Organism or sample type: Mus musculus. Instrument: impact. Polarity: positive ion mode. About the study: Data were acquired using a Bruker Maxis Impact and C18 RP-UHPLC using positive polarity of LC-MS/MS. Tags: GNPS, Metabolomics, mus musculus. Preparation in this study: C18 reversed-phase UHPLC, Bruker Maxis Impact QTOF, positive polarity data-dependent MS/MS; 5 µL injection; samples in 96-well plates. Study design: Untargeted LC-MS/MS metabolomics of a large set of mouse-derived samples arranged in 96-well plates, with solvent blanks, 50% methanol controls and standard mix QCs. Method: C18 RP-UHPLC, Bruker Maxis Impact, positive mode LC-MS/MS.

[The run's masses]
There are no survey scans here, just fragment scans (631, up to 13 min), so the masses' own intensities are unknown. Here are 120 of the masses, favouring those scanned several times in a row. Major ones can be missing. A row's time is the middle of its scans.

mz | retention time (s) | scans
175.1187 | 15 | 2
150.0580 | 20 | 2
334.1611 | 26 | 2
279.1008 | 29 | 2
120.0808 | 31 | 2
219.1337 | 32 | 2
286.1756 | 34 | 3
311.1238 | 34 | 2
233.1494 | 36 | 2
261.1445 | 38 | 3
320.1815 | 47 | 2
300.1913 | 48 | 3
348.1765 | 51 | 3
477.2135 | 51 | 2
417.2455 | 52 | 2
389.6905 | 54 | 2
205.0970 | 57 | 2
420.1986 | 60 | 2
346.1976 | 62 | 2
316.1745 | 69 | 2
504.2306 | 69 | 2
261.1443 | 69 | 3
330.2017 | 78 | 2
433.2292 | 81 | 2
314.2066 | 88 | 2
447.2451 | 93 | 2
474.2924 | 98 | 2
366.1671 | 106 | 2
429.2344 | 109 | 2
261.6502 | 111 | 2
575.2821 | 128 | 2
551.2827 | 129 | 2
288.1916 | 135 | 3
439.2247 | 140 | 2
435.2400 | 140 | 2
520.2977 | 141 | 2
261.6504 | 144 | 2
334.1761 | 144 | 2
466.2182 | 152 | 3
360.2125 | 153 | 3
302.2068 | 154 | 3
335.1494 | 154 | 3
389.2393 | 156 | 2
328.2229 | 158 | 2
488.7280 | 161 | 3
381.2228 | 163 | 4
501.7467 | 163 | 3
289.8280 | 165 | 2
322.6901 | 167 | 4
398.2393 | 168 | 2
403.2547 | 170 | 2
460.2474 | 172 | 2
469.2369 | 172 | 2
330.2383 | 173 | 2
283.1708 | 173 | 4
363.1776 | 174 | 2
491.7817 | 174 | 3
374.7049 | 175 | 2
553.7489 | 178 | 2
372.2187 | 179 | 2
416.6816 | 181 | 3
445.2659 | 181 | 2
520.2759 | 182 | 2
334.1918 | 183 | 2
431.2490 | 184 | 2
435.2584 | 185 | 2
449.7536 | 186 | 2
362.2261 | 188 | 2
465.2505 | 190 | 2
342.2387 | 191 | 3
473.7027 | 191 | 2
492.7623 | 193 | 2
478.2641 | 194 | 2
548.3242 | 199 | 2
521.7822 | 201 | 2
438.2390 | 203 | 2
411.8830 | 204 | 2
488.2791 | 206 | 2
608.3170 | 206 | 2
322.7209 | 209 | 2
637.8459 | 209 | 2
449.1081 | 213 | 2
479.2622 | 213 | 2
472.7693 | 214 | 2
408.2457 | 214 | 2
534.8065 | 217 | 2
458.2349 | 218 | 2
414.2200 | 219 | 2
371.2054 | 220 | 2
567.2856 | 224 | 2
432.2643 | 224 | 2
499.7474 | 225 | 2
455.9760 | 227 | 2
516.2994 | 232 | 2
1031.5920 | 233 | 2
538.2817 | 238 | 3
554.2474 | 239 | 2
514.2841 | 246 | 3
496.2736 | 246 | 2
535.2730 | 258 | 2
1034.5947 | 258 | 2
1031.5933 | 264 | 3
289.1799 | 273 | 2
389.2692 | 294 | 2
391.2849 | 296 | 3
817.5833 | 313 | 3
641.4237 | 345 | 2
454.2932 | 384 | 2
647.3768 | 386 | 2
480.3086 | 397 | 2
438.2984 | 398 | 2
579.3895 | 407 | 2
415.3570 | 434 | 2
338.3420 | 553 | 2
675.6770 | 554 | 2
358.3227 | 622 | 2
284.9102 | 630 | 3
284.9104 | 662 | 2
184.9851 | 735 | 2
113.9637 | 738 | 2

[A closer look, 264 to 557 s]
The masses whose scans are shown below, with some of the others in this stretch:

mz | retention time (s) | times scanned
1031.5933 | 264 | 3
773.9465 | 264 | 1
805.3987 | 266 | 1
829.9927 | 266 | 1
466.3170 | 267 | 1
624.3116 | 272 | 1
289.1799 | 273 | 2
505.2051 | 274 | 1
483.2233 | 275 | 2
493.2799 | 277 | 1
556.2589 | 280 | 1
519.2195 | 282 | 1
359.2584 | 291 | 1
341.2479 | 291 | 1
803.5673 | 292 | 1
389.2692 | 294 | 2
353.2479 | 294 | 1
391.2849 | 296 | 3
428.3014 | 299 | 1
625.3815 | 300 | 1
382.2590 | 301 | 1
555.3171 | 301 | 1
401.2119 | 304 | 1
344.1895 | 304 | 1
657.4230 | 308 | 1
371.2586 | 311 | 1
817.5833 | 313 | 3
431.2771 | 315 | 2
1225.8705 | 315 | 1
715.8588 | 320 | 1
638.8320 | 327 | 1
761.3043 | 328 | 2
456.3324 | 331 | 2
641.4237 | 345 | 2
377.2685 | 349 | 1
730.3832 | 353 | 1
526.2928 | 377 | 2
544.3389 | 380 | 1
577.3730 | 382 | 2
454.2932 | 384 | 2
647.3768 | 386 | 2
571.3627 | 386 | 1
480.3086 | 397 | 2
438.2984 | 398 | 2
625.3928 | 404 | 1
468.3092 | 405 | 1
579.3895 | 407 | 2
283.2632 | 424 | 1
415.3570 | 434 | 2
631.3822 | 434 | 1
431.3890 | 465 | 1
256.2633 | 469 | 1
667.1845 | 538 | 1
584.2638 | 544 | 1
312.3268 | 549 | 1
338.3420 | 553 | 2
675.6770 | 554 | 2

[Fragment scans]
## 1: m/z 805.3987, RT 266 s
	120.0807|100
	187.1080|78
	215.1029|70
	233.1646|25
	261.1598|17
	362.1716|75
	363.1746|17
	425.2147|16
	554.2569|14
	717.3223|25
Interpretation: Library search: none. Formula: undetermined.

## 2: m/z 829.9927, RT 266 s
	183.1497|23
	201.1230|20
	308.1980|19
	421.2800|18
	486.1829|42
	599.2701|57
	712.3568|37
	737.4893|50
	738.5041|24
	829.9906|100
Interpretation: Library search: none. Formula: undetermined.

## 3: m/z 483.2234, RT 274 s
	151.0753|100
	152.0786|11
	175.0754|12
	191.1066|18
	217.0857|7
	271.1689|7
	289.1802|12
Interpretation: C24H35O10+; most likely C24H34O10 as [M+H]+. No structure assigned. Estimated probability 0.92.
Fragment ions:
- 151.0753 = C9H11O2+
- 175.0754 = C11H11O2+
- 191.1066 = C12H15O2+
- 217.0857 = C13H13O3+
- 271.1689 = C18H23O2+
- 289.1802 = C18H25O3+

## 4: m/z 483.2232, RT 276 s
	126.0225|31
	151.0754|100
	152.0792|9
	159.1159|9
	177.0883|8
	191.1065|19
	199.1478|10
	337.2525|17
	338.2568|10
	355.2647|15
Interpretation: C24H35O10+; most likely C24H34O10 as [M+H]+. No structure assigned. A better scan would help confirm this. Estimated probability 0.85.
Fragment ions:
- 151.0754 = C9H11O2+
- 159.1159 = C12H15+
- 191.1065 = C12H15O2+
- 199.1478 = C15H19+

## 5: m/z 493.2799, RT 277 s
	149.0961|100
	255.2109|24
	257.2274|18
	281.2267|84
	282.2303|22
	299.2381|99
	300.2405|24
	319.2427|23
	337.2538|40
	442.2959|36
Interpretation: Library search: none. Formula: undetermined. Low-mass fragments fit 149.0961 C10H13O+.

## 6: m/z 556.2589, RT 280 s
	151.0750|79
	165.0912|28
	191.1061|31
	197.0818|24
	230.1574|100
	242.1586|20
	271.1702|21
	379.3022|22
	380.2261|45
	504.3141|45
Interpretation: C27H42NO9S+; most likely C27H41NO9S as [M+H]+. No structure assigned. A better scan would help confirm this. Estimated probability 0.81.
Fragment ions:
- 151.0750 = C9H11O2+
- 165.0912 = C10H13O2+
- 191.1061 = C12H15O2+
- 230.1574 = C12H24NOS+
- 271.1702 = C18H23O2+
- 380.2261 = C21H34NO3S+
Chance of each structure for C27H41NO9S [M+H]+:
- CSCCNC(=O)C(C)CCCC1(C)CCc2cc(OC3OC(C(=O)O)C(O)C(O)C3O)c(C)c(C)c2O1 (in silico) 0.14
- other 0.86

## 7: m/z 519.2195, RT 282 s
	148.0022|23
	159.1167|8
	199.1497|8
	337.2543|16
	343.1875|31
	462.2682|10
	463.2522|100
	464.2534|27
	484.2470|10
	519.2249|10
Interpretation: Best ion formula, uncertain: C25H36NaO10+. A better scan would help confirm this. Much of the strong signal is not assigned to this ion.

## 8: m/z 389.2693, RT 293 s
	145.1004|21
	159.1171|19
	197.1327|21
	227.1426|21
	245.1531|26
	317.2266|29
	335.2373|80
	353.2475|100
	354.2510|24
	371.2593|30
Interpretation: The ion is C24H37O4+. Estimated probability 1.00. Class: Steroids and steroid derivatives.
Fragment ions:
- 145.1004 = C11H13+
- 159.1171 = C12H15+
- 197.1327 = C15H17+
- 227.1426 = C16H19O+
- 245.1531 = C16H21O2+
- 317.2266 = C24H29+
- 335.2373 = C24H31O+ (loss of 3 H2O)
- 353.2475 = C24H33O2+ (loss of 2 H2O)
- 371.2593 = C24H35O3+ (loss of H2O)

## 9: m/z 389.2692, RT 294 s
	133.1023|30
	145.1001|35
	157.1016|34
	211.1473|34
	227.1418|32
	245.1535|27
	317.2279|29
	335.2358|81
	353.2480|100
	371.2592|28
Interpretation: Likely 7-Ketodeoxycholic acid, CC(CCC(=O)O)C1CCC2C3C(=O)CC4CC(O)CCC4(C)C3CC(O)C12C (C24H38O5, [M+H-H2O]+). Estimated probability 0.73. Class: Steroids and steroid derivatives.
Fragment ions:
- 145.1001 = C11H13+
- 157.1016 = C12H13+
- 211.1473 = C16H19+
- 227.1418 = C16H19O+
- 245.1535 = C16H21O2+
- 335.2358 = C24H31O+ (loss of 3 H2O)
- 353.2480 = C24H33O2+ (loss of 2 H2O)
- 371.2592 = C24H35O3+ (loss of H2O)
Chance of each structure:
- 7-Ketodeoxycholic acid, CC(CCC(=O)O)C1CCC2C3C(=O)CC4CC(O)CCC4(C)C3CC(O)C12C as [M+H-H2O]+ 0.73
- 9(11),(5beta)-Cholenic acid-3alpha-ol-12-one, CC(CCC(=O)O)C1CCC2C3CCC4CC(O)CCC4(C)C3=CC(=O)C12C as [M+H]+ 0.04
- other 0.23

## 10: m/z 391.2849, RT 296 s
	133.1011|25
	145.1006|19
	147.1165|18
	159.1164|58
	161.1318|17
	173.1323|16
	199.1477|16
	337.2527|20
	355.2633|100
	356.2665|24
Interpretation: The ion is C24H39O4+. Estimated probability 1.00. Class: Steroids and steroid derivatives.
Fragment ions:
- 133.1011 = C10H13+
- 145.1006 = C11H13+
- 159.1164 = C12H15+
- 161.1318 = C12H17+
- 173.1323 = C13H17+
- 199.1477 = C15H19+
- 337.2527 = C24H33O+ (loss of 3 H2O)
- 355.2633 = C24H35O2+ (loss of 2 H2O)

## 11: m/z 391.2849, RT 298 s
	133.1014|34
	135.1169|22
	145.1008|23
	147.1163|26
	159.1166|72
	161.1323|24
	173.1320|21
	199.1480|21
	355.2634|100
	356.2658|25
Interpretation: The ion is C24H39O4+. Estimated probability 1.00. Class: Steroids and steroid derivatives.
Fragment ions:
- 133.1014 = C10H13+
- 135.1169 = C10H15+
- 145.1008 = C11H13+
- 159.1166 = C12H15+
- 161.1323 = C12H17+
- 173.1320 = C13H17+
- 199.1480 = C15H19+
- 355.2634 = C24H35O2+ (loss of 2 H2O)

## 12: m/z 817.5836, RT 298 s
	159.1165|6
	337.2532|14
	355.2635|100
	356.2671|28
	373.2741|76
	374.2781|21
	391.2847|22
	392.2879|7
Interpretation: The ion is C48H81O10+. Estimated probability 1.00. Class: Steroids and steroid derivatives.
Fragment ions:
- 159.1165 = C12H15+
- 337.2532 = C24H33O+
- 355.2635 = C24H35O2+
- 373.2741 = C24H37O3+
- 391.2847 = C24H39O4+

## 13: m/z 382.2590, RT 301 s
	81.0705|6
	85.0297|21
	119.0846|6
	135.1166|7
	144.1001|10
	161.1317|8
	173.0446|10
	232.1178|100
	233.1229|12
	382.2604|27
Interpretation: Tentatively the lipid CAR 14:3;O (C21H35NO5, [M+H]+). A better scan would help confirm this. Estimated probability 0.54.
Fragment ions:
- 81.0705 = C6H9+
- 119.0846 = C9H11+
- 135.1166 = C10H15+
- 161.1317 = C12H17+
- 173.0446 = C7H9O5+
- 232.1178 = C10H18NO5+
- 382.2604 = C21H36NO5+ (precursor)

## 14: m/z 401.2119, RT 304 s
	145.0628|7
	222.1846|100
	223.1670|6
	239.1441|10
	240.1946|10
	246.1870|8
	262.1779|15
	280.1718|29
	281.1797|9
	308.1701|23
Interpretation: C19H33N2O5S+; most likely C19H32N2O5S as [M+H]+. No structure assigned. A better scan would help confirm this. Estimated probability 0.71.
Fragment ions:
- 222.1846 = C14H24NO+
- 240.1946 = C14H26NO2+
- 280.1718 = C16H26NOS+

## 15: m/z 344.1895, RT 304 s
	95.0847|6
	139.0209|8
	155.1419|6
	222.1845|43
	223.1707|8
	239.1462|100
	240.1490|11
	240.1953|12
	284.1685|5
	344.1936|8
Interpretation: Best ion formula, uncertain: C17H30NO4S+. Estimated probability 0.57.
Fragment ions:
- 95.0847 = C7H11+
- 139.0209 = C7H7OS+
- 222.1845 = C14H24NO+
- 239.1462 = C14H23OS+
- 240.1953 = C14H26NO2+
- 284.1685 = C15H26NO2S+ (loss of C2H4O2)

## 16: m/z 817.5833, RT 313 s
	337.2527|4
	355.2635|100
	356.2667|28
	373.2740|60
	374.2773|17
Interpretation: The ion is C48H81O10+. Estimated probability 1.00. Class: Steroids and steroid derivatives.
Fragment ions:
- 337.2527 = C24H33O+
- 355.2635 = C24H35O2+
- 373.2740 = C24H37O3+

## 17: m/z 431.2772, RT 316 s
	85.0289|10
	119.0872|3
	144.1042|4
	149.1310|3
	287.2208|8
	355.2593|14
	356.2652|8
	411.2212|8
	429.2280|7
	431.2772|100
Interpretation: The ion is C24H40NaO5+. Estimated probability 0.95.
Fragment ions:
- 85.0289 = C4H5O2+
- 287.2208 = C16H31O4+
- 355.2593 = C22H36NaO2+ (loss of C2H4O3)
- 431.2772 = C24H40NaO5+ (precursor)

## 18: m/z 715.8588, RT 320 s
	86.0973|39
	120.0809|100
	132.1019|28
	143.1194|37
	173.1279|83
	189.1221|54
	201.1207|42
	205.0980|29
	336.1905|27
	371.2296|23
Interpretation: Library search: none. Formula: undetermined. Low-mass fragments fit 132.1019 C6H14NO2+.

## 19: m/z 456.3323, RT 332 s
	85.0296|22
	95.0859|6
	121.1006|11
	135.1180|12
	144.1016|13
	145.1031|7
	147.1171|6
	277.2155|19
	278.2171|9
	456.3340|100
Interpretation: Lipid: CAR 18:2;O2 (C25H45NO6, [M+H]+).
Fragment ions:
- 95.0859 = C7H11+
- 121.1006 = C9H13+
- 144.1016 = C7H14NO2+
- 277.2155 = C18H29O2+
- 456.3340 = C25H46NO6+ (precursor)

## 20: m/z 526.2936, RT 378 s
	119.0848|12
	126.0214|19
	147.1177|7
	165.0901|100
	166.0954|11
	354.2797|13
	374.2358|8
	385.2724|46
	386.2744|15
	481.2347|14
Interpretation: Level 3: LPE 22:6 | C27H44NO7P | [M+H]+.
Fragment ions:
- 119.0848 = C9H11+
- 165.0901 = C10H13O2+
- 354.2797 = C24H36NO+
- 385.2724 = C25H37O3+
- 481.2347 = C25H38O7P+ (loss of C2H7N)

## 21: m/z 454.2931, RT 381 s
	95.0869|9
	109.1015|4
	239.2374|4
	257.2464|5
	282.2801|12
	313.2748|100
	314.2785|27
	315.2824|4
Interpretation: Lipid: LPE 16:0 (C21H44NO7P, [M+H]+).
Fragment ions:
- 109.1015 = C8H13+
- 239.2374 = C16H31O+
- 257.2464 = C16H33O2+
- 282.2801 = C18H36NO+
- 313.2748 = C19H37O3+

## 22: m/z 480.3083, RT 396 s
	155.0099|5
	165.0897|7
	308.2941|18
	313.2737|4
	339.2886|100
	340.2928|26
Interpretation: lysophosphatidylethanolamine; LPE 18:1; C23H46NO7P; [M+H]+.
Fragment ions:
- 155.0099 = C3H8O5P+
- 308.2941 = C20H38NO+
- 313.2737 = C19H37O3+
- 339.2886 = C21H39O3+

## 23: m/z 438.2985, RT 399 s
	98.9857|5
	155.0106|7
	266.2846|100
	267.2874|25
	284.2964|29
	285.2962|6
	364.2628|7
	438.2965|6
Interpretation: LPE O-16:1, C21H44NO6P, [M+H]+ (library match). The chain is known only by its carbons and double bonds. Compound class: ether lysophosphatidylethanolamine.
Fragment ions:
- 155.0106 = C3H8O5P+
- 266.2846 = C18H36N+
- 438.2965 = C21H45NO6P+ (precursor)

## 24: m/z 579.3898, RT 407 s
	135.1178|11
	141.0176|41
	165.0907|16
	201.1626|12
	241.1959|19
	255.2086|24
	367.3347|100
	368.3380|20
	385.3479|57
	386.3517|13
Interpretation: The ion is C33H55O8+. Estimated probability 0.99. Class: Steroids and steroid derivatives.
Fragment ions:
- 141.0176 = C6H5O4+
- 165.0907 = C10H13O2+
- 241.1959 = C18H25+
- 367.3347 = C27H43+
- 385.3479 = C27H45O+

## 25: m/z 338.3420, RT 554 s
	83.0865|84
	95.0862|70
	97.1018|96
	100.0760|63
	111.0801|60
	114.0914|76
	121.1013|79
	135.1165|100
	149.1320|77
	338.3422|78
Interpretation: The ion is C22H44NO+. Estimated probability 1.00. Class: Fatty Acyls.
Fragment ions:
- 83.0865 = C6H11+
- 95.0862 = C7H11+
- 97.1018 = C7H13+
- 100.0760 = C5H10NO+
- 111.0801 = C7H11O+
- 114.0914 = C6H12NO+
- 121.1013 = C9H13+
- 135.1165 = C10H15+
- 149.1320 = C11H17+
- 338.3422 = C22H44NO+ (precursor)

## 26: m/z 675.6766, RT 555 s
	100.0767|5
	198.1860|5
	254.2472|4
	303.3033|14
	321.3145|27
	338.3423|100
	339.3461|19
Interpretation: The ion is C44H87N2O2+. Estimated probability 0.99. Class: Fatty Acyls.
Fragment ions:
- 198.1860 = C12H24NO+
- 254.2472 = C16H32NO+
- 303.3033 = C22H39+
- 321.3145 = C22H41O+
- 338.3423 = C22H44NO+

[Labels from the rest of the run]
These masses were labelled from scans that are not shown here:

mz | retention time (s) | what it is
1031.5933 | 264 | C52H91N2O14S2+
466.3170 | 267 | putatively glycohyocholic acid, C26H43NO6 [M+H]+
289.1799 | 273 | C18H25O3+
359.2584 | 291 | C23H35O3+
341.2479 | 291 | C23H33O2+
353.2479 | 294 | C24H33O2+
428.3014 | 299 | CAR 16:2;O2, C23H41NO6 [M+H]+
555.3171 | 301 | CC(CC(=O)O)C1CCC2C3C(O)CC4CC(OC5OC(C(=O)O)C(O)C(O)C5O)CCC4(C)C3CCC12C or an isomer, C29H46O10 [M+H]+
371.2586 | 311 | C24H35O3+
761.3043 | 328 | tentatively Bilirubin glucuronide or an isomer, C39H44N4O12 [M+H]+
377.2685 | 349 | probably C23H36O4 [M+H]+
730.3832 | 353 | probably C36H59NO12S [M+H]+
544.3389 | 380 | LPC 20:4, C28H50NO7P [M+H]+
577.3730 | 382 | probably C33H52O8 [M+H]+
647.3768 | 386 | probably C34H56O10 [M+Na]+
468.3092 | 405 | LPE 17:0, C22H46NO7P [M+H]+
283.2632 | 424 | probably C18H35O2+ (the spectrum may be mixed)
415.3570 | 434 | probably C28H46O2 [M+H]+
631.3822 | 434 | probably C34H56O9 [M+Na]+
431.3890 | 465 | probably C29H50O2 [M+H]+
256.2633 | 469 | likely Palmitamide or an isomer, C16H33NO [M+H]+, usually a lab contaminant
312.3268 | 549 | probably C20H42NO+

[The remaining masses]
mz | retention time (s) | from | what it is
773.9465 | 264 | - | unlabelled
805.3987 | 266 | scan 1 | unlabelled
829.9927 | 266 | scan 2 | unlabelled
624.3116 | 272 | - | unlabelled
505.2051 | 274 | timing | probably [M+Na]+ of the molecule that gives 483.2233 (C24H34O10)
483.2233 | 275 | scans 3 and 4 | probably C24H34O10 [M+H]+
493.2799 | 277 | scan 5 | unlabelled
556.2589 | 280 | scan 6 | probably C27H41NO9S [M+H]+
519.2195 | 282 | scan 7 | tentatively C25H36NaO10+ (the spectrum may be mixed)
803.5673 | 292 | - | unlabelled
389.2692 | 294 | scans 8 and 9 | likely 7-Ketodeoxycholic acid, C24H38O5 [M+H-H2O]+
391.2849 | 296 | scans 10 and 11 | C24H39O4+
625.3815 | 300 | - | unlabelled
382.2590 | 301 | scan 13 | tentatively CAR 14:3;O, C21H35NO5 [M+H]+
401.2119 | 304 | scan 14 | probably C19H32N2O5S [M+H]+
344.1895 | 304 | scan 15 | tentatively C17H30NO4S+
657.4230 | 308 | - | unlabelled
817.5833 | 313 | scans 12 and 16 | C48H81O10+
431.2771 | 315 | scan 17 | C24H40NaO5+
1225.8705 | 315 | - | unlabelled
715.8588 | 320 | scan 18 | unlabelled
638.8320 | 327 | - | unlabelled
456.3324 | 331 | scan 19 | CAR 18:2;O2, C25H45NO6 [M+H]+
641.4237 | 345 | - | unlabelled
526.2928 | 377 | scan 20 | LPE 22:6, C27H44NO7P [M+H]+
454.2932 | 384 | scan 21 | LPE 16:0, C21H44NO7P [M+H]+
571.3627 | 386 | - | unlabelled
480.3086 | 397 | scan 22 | LPE 18:1, C23H46NO7P [M+H]+
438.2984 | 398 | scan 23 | putatively LPE O-16:1, C21H44NO6P [M+H]+
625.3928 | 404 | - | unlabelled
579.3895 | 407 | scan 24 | C33H55O8+
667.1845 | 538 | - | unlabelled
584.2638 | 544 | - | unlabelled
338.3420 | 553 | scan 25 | C22H44NO+
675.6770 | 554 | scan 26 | C44H87N2O2+

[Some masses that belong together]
- At 275 s, 2 masses probably come from one molecule, C24H34O10: 483.2233 [M+H]+ and 505.2051 [M+Na]+.